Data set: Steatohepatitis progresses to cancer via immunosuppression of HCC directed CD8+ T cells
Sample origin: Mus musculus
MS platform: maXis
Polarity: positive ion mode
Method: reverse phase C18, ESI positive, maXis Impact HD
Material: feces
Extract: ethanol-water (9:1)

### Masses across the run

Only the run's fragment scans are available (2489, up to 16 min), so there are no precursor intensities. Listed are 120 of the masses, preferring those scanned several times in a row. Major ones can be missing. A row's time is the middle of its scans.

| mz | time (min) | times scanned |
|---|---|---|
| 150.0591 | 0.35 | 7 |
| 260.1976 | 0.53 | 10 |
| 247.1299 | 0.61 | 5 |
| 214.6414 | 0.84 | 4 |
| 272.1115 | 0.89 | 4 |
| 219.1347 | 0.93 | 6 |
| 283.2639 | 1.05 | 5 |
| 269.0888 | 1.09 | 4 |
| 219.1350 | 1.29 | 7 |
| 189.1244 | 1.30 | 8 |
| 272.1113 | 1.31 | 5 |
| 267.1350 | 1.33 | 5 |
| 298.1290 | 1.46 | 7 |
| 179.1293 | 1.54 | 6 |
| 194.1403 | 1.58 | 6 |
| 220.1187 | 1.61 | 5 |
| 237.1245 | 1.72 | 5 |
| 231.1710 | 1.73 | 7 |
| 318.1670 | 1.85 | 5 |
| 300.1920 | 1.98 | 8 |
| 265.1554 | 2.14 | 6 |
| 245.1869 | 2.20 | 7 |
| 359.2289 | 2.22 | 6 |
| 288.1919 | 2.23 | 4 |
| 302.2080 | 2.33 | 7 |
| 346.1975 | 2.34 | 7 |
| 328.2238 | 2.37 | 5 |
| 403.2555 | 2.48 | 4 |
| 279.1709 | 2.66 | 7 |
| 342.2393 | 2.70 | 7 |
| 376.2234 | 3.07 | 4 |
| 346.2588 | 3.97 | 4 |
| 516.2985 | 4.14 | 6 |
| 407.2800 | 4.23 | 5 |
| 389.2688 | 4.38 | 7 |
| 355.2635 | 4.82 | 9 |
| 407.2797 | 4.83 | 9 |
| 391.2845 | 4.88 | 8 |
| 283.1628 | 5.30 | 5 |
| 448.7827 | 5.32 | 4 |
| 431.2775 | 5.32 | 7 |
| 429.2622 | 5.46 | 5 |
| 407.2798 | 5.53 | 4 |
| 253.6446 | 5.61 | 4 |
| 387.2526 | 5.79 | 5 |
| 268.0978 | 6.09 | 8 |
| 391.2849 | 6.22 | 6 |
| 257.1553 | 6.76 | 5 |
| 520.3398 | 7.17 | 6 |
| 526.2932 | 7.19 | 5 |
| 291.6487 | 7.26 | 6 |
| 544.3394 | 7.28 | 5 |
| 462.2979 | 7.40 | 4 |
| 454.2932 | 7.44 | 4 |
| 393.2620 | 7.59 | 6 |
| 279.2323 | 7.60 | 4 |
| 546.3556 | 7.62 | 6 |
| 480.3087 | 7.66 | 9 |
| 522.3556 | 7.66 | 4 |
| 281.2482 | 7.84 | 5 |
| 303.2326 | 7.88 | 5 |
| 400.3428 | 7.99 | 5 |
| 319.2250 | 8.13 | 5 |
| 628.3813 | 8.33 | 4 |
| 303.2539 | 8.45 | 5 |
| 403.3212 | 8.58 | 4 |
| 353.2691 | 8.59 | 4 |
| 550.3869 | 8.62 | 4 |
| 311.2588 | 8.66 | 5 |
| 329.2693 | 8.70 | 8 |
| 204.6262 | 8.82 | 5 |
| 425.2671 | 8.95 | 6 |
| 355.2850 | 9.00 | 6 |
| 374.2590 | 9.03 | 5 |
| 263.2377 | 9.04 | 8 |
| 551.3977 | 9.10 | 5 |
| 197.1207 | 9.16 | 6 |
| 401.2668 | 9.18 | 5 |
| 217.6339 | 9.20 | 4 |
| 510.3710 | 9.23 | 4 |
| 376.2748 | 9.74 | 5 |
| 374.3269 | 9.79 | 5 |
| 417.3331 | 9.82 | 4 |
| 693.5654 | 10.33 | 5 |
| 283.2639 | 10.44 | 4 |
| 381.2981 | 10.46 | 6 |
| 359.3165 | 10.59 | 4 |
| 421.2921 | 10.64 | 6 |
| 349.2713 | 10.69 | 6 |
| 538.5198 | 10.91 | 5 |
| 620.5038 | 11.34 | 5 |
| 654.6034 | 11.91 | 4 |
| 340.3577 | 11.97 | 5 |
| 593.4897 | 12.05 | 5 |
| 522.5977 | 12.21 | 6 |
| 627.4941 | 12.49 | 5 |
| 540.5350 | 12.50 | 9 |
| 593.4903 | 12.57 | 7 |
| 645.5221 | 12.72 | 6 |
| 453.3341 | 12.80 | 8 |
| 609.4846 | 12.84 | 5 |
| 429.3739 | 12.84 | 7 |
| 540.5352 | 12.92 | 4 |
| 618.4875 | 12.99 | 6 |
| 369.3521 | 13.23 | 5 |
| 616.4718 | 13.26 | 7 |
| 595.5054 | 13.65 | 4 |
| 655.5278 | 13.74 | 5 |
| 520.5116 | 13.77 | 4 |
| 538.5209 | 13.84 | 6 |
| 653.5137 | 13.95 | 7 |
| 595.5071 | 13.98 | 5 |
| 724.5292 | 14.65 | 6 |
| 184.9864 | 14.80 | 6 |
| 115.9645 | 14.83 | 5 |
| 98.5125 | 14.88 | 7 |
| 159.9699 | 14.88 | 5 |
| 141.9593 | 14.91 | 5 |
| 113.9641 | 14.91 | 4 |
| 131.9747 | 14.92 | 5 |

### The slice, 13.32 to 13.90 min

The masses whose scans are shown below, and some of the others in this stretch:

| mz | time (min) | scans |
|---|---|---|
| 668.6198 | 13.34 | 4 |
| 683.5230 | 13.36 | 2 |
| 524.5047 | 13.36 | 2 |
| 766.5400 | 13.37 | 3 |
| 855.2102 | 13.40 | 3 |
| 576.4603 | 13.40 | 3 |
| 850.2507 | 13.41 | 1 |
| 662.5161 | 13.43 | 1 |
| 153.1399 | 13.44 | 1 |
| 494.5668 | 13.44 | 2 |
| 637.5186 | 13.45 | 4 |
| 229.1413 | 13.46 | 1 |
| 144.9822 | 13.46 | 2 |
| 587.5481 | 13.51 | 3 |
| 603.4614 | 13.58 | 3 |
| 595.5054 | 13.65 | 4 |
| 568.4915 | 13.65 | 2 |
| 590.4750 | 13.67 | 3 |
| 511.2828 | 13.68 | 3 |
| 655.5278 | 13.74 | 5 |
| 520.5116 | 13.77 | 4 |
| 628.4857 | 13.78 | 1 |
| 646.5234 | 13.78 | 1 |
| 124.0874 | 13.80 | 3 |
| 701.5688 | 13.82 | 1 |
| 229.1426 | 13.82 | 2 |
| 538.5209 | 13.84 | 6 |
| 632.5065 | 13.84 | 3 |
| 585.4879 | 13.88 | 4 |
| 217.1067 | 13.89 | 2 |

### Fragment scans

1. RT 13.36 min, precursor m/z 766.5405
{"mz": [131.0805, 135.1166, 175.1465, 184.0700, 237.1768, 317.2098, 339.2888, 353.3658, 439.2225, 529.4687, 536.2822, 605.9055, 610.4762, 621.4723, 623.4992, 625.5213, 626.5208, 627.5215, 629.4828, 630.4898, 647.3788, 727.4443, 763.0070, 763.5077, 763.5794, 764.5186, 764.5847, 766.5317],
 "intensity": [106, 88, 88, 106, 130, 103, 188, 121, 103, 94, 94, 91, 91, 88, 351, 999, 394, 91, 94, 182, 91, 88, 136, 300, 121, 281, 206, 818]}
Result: Formula only (level 4): ion C43H77NO8P+; adduct uncertain.
Peak formulas, by exact mass:
- m/z 135.1166 C10H15+
- m/z 317.2098 C20H29O3+
- m/z 339.2888 C21H39O3+
- m/z 439.2225 C23H36O6P+
- m/z 625.5213 C41H69O4+
- m/z 766.5317 C43H77NO8P+ precursor

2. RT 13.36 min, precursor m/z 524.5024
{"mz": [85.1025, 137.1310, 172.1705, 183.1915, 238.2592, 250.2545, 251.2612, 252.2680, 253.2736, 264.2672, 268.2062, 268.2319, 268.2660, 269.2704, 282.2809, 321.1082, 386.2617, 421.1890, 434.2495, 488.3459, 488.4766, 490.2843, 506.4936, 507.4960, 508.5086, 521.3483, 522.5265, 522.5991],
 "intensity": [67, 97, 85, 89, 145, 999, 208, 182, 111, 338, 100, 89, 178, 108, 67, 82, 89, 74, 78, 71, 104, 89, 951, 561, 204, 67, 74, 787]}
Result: [M+H]+ of Cer 33:1;O2, C33H65NO3 (rule-based lipid annotation). Sum composition; the individual chains are not resolved.
Peak formulas, by exact mass:
- m/z 85.1025 C6H13+
- m/z 172.1705 C10H22NO+
- m/z 250.2545 C17H32N+
- m/z 252.2680 C17H34N+
- m/z 264.2672 C18H34N+
- m/z 268.2660 C17H34NO+
- m/z 282.2809 C18H36NO+
- m/z 506.4936 C33H64NO2+

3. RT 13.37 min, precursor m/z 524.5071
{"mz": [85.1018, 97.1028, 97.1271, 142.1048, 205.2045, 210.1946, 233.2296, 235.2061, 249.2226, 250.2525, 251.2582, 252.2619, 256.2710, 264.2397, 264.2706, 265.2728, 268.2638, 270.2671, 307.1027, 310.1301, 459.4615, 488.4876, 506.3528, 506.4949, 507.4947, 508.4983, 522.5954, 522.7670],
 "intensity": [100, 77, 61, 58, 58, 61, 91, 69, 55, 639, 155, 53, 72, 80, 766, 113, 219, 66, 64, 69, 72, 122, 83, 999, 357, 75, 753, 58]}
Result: C33H66NO3+; most likely C33H65NO3 as [M+H]+. No structure assigned. (p = 0.95). Likely class: Sphingolipids.
Peak formulas, by exact mass:
- m/z 85.1018 C6H13+
- m/z 97.1028 C7H13+
- m/z 235.2061 C16H27O+
- m/z 249.2226 C17H29O+
- m/z 250.2525 C17H32N+
- m/z 264.2706 C18H34N+
- m/z 268.2638 C17H34NO+
- m/z 488.4876 C33H62NO+
- m/z 506.4949 C33H64NO2+

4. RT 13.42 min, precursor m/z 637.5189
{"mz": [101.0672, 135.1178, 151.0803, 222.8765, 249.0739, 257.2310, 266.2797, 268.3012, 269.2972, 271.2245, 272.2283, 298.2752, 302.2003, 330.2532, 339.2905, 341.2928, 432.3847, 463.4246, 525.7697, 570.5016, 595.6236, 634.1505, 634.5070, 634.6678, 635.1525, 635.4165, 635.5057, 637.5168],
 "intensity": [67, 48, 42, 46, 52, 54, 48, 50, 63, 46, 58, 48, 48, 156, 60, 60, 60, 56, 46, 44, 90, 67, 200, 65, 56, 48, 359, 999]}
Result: Tentative composition C40H70NaO4+. Another ion of the same compound would help confirm this.

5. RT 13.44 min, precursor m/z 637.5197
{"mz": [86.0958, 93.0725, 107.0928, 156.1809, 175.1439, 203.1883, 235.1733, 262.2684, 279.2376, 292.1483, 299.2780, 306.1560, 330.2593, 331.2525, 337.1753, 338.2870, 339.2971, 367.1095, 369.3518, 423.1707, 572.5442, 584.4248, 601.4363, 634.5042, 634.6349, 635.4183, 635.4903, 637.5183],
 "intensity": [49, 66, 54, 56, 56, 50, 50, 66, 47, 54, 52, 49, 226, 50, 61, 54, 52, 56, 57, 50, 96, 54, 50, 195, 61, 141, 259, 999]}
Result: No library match. Formula: undetermined. Low-mass fragments fit 86.0958 C5H12N+.

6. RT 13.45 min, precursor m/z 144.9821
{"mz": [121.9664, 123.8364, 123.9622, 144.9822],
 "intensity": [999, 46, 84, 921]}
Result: Tentative composition C2H7ClO3P+. Much of the strong signal is not assigned to this ion.

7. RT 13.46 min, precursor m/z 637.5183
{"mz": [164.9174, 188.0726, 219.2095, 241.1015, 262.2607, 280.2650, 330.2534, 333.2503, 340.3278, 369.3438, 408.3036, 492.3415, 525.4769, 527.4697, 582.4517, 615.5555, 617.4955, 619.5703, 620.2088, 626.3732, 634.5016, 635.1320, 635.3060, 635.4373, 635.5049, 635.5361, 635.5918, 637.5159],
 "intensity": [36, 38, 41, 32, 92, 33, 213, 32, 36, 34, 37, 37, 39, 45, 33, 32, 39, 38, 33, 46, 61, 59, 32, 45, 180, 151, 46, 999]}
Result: Tentative composition C40H70NaO4+. Another ion of the same compound would help confirm this.

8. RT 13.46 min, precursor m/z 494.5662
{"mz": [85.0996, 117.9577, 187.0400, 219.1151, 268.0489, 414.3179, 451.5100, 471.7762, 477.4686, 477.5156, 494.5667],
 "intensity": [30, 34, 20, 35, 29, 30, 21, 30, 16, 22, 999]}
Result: Tentative composition C34H72N+.

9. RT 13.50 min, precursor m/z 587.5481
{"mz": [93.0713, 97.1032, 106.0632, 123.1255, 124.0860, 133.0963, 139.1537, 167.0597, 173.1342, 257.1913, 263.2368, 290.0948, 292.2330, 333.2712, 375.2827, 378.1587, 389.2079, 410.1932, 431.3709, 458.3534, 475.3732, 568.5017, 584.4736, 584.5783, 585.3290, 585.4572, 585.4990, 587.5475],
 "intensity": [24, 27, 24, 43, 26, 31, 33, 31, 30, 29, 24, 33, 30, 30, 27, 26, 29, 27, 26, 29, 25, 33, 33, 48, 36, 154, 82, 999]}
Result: Composition C36H72N2NaO2+; not identified further. Another ion of the same compound would help confirm this.

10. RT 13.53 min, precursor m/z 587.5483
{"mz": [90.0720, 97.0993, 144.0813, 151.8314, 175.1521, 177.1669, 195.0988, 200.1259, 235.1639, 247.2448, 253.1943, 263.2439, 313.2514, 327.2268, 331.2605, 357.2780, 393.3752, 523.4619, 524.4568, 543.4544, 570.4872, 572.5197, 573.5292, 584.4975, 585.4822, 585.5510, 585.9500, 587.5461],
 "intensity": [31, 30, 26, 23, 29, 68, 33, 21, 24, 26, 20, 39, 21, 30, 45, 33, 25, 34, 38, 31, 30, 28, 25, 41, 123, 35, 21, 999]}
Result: Tentative composition C36H72N2NaO2+. Another ion of the same compound would help confirm this.

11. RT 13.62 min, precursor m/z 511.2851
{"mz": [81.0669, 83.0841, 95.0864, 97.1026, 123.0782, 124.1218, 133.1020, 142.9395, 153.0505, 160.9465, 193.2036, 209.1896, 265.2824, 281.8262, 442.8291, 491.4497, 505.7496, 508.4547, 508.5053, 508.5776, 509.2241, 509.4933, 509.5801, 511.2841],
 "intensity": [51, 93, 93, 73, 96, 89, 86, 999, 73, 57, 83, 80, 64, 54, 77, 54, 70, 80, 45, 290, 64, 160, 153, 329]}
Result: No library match. Formula: undetermined. Low-mass fragments fit 133.1020 C10H13+, 97.1026 C7H13+, 95.0864 C7H11+.

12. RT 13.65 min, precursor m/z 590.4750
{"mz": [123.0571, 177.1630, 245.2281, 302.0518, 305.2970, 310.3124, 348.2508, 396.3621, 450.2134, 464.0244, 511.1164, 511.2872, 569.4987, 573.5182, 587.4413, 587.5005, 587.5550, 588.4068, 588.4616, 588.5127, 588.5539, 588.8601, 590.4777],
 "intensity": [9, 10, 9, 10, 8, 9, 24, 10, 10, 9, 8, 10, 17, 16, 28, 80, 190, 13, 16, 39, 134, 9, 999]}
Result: Composition C34H65NNaO5+; not identified further. Another ion of the same compound would help confirm this.

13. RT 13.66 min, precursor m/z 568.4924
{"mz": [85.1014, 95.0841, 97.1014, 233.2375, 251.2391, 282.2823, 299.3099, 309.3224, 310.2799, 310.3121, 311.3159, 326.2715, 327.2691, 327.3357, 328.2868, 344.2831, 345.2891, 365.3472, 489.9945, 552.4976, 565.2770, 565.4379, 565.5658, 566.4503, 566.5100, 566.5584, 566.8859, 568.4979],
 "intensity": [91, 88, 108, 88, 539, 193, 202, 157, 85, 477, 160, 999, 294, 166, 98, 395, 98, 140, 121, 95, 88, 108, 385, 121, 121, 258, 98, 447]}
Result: Tentative composition C34H66NO5+. (p = 0.59).
Peak formulas, by exact mass:
- m/z 85.1014 C6H13+
- m/z 97.1014 C7H13+
- m/z 251.2391 C17H31O+
- m/z 282.2823 C18H36NO+
- m/z 310.3121 C20H40NO+
- m/z 326.2715 C19H36NO3+
- m/z 328.2868 C19H38NO3+
- m/z 344.2831 C19H38NO4+
- m/z 568.4979 C34H66NO5+ precursor
Chance of each structure for C34H65NO5 [M+H]+:
- CC(C)CCCCCCCCCCCC(=O)OC(CCCCCCCCCCCC(C)C)CC(=O)NCC(=O)O 0.14
- something else 0.86

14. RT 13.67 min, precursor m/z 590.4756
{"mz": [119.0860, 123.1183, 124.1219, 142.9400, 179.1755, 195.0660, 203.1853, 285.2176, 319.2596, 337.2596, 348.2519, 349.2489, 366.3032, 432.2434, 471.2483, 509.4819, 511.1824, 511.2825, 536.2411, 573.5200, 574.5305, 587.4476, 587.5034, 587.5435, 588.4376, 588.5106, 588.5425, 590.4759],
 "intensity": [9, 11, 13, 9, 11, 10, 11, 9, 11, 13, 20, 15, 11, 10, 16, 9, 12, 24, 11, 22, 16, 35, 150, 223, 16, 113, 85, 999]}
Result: Composition C34H65NNaO5+; not identified further. Another ion of the same compound would help confirm this.

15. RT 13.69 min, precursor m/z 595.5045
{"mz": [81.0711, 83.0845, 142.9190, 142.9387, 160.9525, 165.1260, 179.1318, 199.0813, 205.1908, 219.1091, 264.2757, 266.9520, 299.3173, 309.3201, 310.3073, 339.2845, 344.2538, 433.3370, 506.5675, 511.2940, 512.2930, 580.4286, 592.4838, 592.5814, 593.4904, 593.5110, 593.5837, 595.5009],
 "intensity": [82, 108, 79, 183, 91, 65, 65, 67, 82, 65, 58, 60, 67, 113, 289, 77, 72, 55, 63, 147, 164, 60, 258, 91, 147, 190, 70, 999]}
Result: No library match. Formula: undetermined. Low-mass fragments fit 83.0845 C6H11+, 81.0711 C6H9+.

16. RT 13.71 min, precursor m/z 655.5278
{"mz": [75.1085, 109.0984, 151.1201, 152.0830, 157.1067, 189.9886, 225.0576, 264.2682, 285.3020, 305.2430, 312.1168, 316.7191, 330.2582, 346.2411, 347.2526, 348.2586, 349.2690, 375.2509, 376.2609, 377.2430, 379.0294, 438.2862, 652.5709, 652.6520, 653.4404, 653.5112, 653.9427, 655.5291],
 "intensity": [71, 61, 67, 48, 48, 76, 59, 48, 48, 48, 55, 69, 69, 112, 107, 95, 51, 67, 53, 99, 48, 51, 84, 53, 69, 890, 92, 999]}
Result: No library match. Formula candidates: C37H71N2O7+, score 0.09.

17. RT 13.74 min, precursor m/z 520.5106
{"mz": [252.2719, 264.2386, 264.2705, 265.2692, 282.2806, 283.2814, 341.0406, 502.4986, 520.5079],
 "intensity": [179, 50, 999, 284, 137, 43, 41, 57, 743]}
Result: Composition C34H66NO2+; not identified further. (p = 0.98). Likely class: Sphingolipids. A better scan would help confirm this.
Peak formulas, by exact mass:
- m/z 264.2705 C18H34N+
- m/z 282.2806 C18H36NO+
- m/z 502.4986 C34H64NO+
- m/z 520.5079 C34H66NO2+ precursor

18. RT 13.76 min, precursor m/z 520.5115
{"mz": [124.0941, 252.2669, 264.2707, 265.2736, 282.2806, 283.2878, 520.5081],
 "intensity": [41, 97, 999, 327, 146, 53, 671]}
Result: Composition C34H66NO2+; not identified further. (p = 1.00). Likely class: Sphingolipids.
Peak formulas, by exact mass:
- m/z 264.2707 C18H34N+
- m/z 282.2806 C18H36NO+
- m/z 520.5081 C34H66NO2+ precursor

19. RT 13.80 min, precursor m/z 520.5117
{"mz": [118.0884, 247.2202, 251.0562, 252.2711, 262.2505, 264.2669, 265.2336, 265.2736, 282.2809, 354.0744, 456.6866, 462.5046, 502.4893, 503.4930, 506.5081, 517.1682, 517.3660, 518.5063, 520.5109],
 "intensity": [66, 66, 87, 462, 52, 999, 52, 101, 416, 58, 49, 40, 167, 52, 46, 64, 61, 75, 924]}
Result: Tentative composition C34H66NO2+. Another ion of the same compound would help confirm this.

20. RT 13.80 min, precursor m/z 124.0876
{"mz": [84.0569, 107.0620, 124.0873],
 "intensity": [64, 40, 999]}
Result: Tentative composition C6H10N3+. A better scan would help confirm this. (p = 0.71).
Peak formulas, by exact mass:
- m/z 84.0569 C3H6N3+
- m/z 107.0620 C6H7N2+
- m/z 124.0873 C6H10N3+ precursor
Chance of each structure for C6H9N3 [M+H]+:
- 2-amino-4,6-dimethylpyrimidine, Cc1cc(C)nc(N)n1 0.26
- something else 0.74

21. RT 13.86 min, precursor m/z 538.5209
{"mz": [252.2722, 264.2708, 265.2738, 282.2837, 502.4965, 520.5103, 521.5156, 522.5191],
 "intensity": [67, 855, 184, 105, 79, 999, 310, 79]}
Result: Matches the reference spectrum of Cer 18:1;O2/16:0: C34H67NO3, ion [M+H]+. Double-bond positions are not determined. (ceramide).
Peak formulas, by exact mass:
- m/z 264.2708 C18H34N+
- m/z 502.4965 C34H64NO+
- m/z 520.5103 C34H66NO2+

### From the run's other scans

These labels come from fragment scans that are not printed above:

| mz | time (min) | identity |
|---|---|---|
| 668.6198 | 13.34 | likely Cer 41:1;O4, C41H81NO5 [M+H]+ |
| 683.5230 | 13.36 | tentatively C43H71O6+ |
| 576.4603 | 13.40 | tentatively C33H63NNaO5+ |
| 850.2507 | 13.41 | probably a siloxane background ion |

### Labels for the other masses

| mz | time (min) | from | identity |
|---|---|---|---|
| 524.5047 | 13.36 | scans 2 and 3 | Cer 33:1;O2, C33H65NO3 [M+H]+ |
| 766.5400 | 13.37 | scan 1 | C43H77NO8P+ |
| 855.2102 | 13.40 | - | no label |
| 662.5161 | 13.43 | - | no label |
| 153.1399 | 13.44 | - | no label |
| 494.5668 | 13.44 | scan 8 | tentatively C34H72N+ |
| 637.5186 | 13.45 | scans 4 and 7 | tentatively C40H70NaO4+ |
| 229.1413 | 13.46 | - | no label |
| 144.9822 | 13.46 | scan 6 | tentatively C2H7ClO3P+ (the spectrum may be mixed) |
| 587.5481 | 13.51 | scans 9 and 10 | probably C36H72N2NaO2+ |
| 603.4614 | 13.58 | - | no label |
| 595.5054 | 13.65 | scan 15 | no label |
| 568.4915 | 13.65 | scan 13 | tentatively C34H66NO5+ |
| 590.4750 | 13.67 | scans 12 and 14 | probably C34H65NNaO5+ |
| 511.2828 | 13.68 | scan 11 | no label |
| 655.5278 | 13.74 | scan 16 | no label |
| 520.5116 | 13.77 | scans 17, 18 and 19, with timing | probably [M+H-H2O]+ of the molecule that gives 538.5209 (putatively Cer 18:1;O2/16:0) |
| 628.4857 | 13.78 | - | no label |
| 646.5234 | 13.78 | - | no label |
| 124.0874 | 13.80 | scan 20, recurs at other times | tentatively C6H10N3+ (perhaps background, or a peak's tail) |
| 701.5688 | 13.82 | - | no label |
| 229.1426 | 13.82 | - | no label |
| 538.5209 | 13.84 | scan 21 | putatively Cer 18:1;O2/16:0, C34H67NO3 [M+H]+ |
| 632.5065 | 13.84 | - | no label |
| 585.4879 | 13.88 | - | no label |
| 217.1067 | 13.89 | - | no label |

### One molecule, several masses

- At 13.84 min, 2 masses probably come from one molecule, putatively Cer 18:1;O2/16:0 (C34H67NO3): 538.5209 [M+H]+ and 520.5116 [M+H-H2O]+.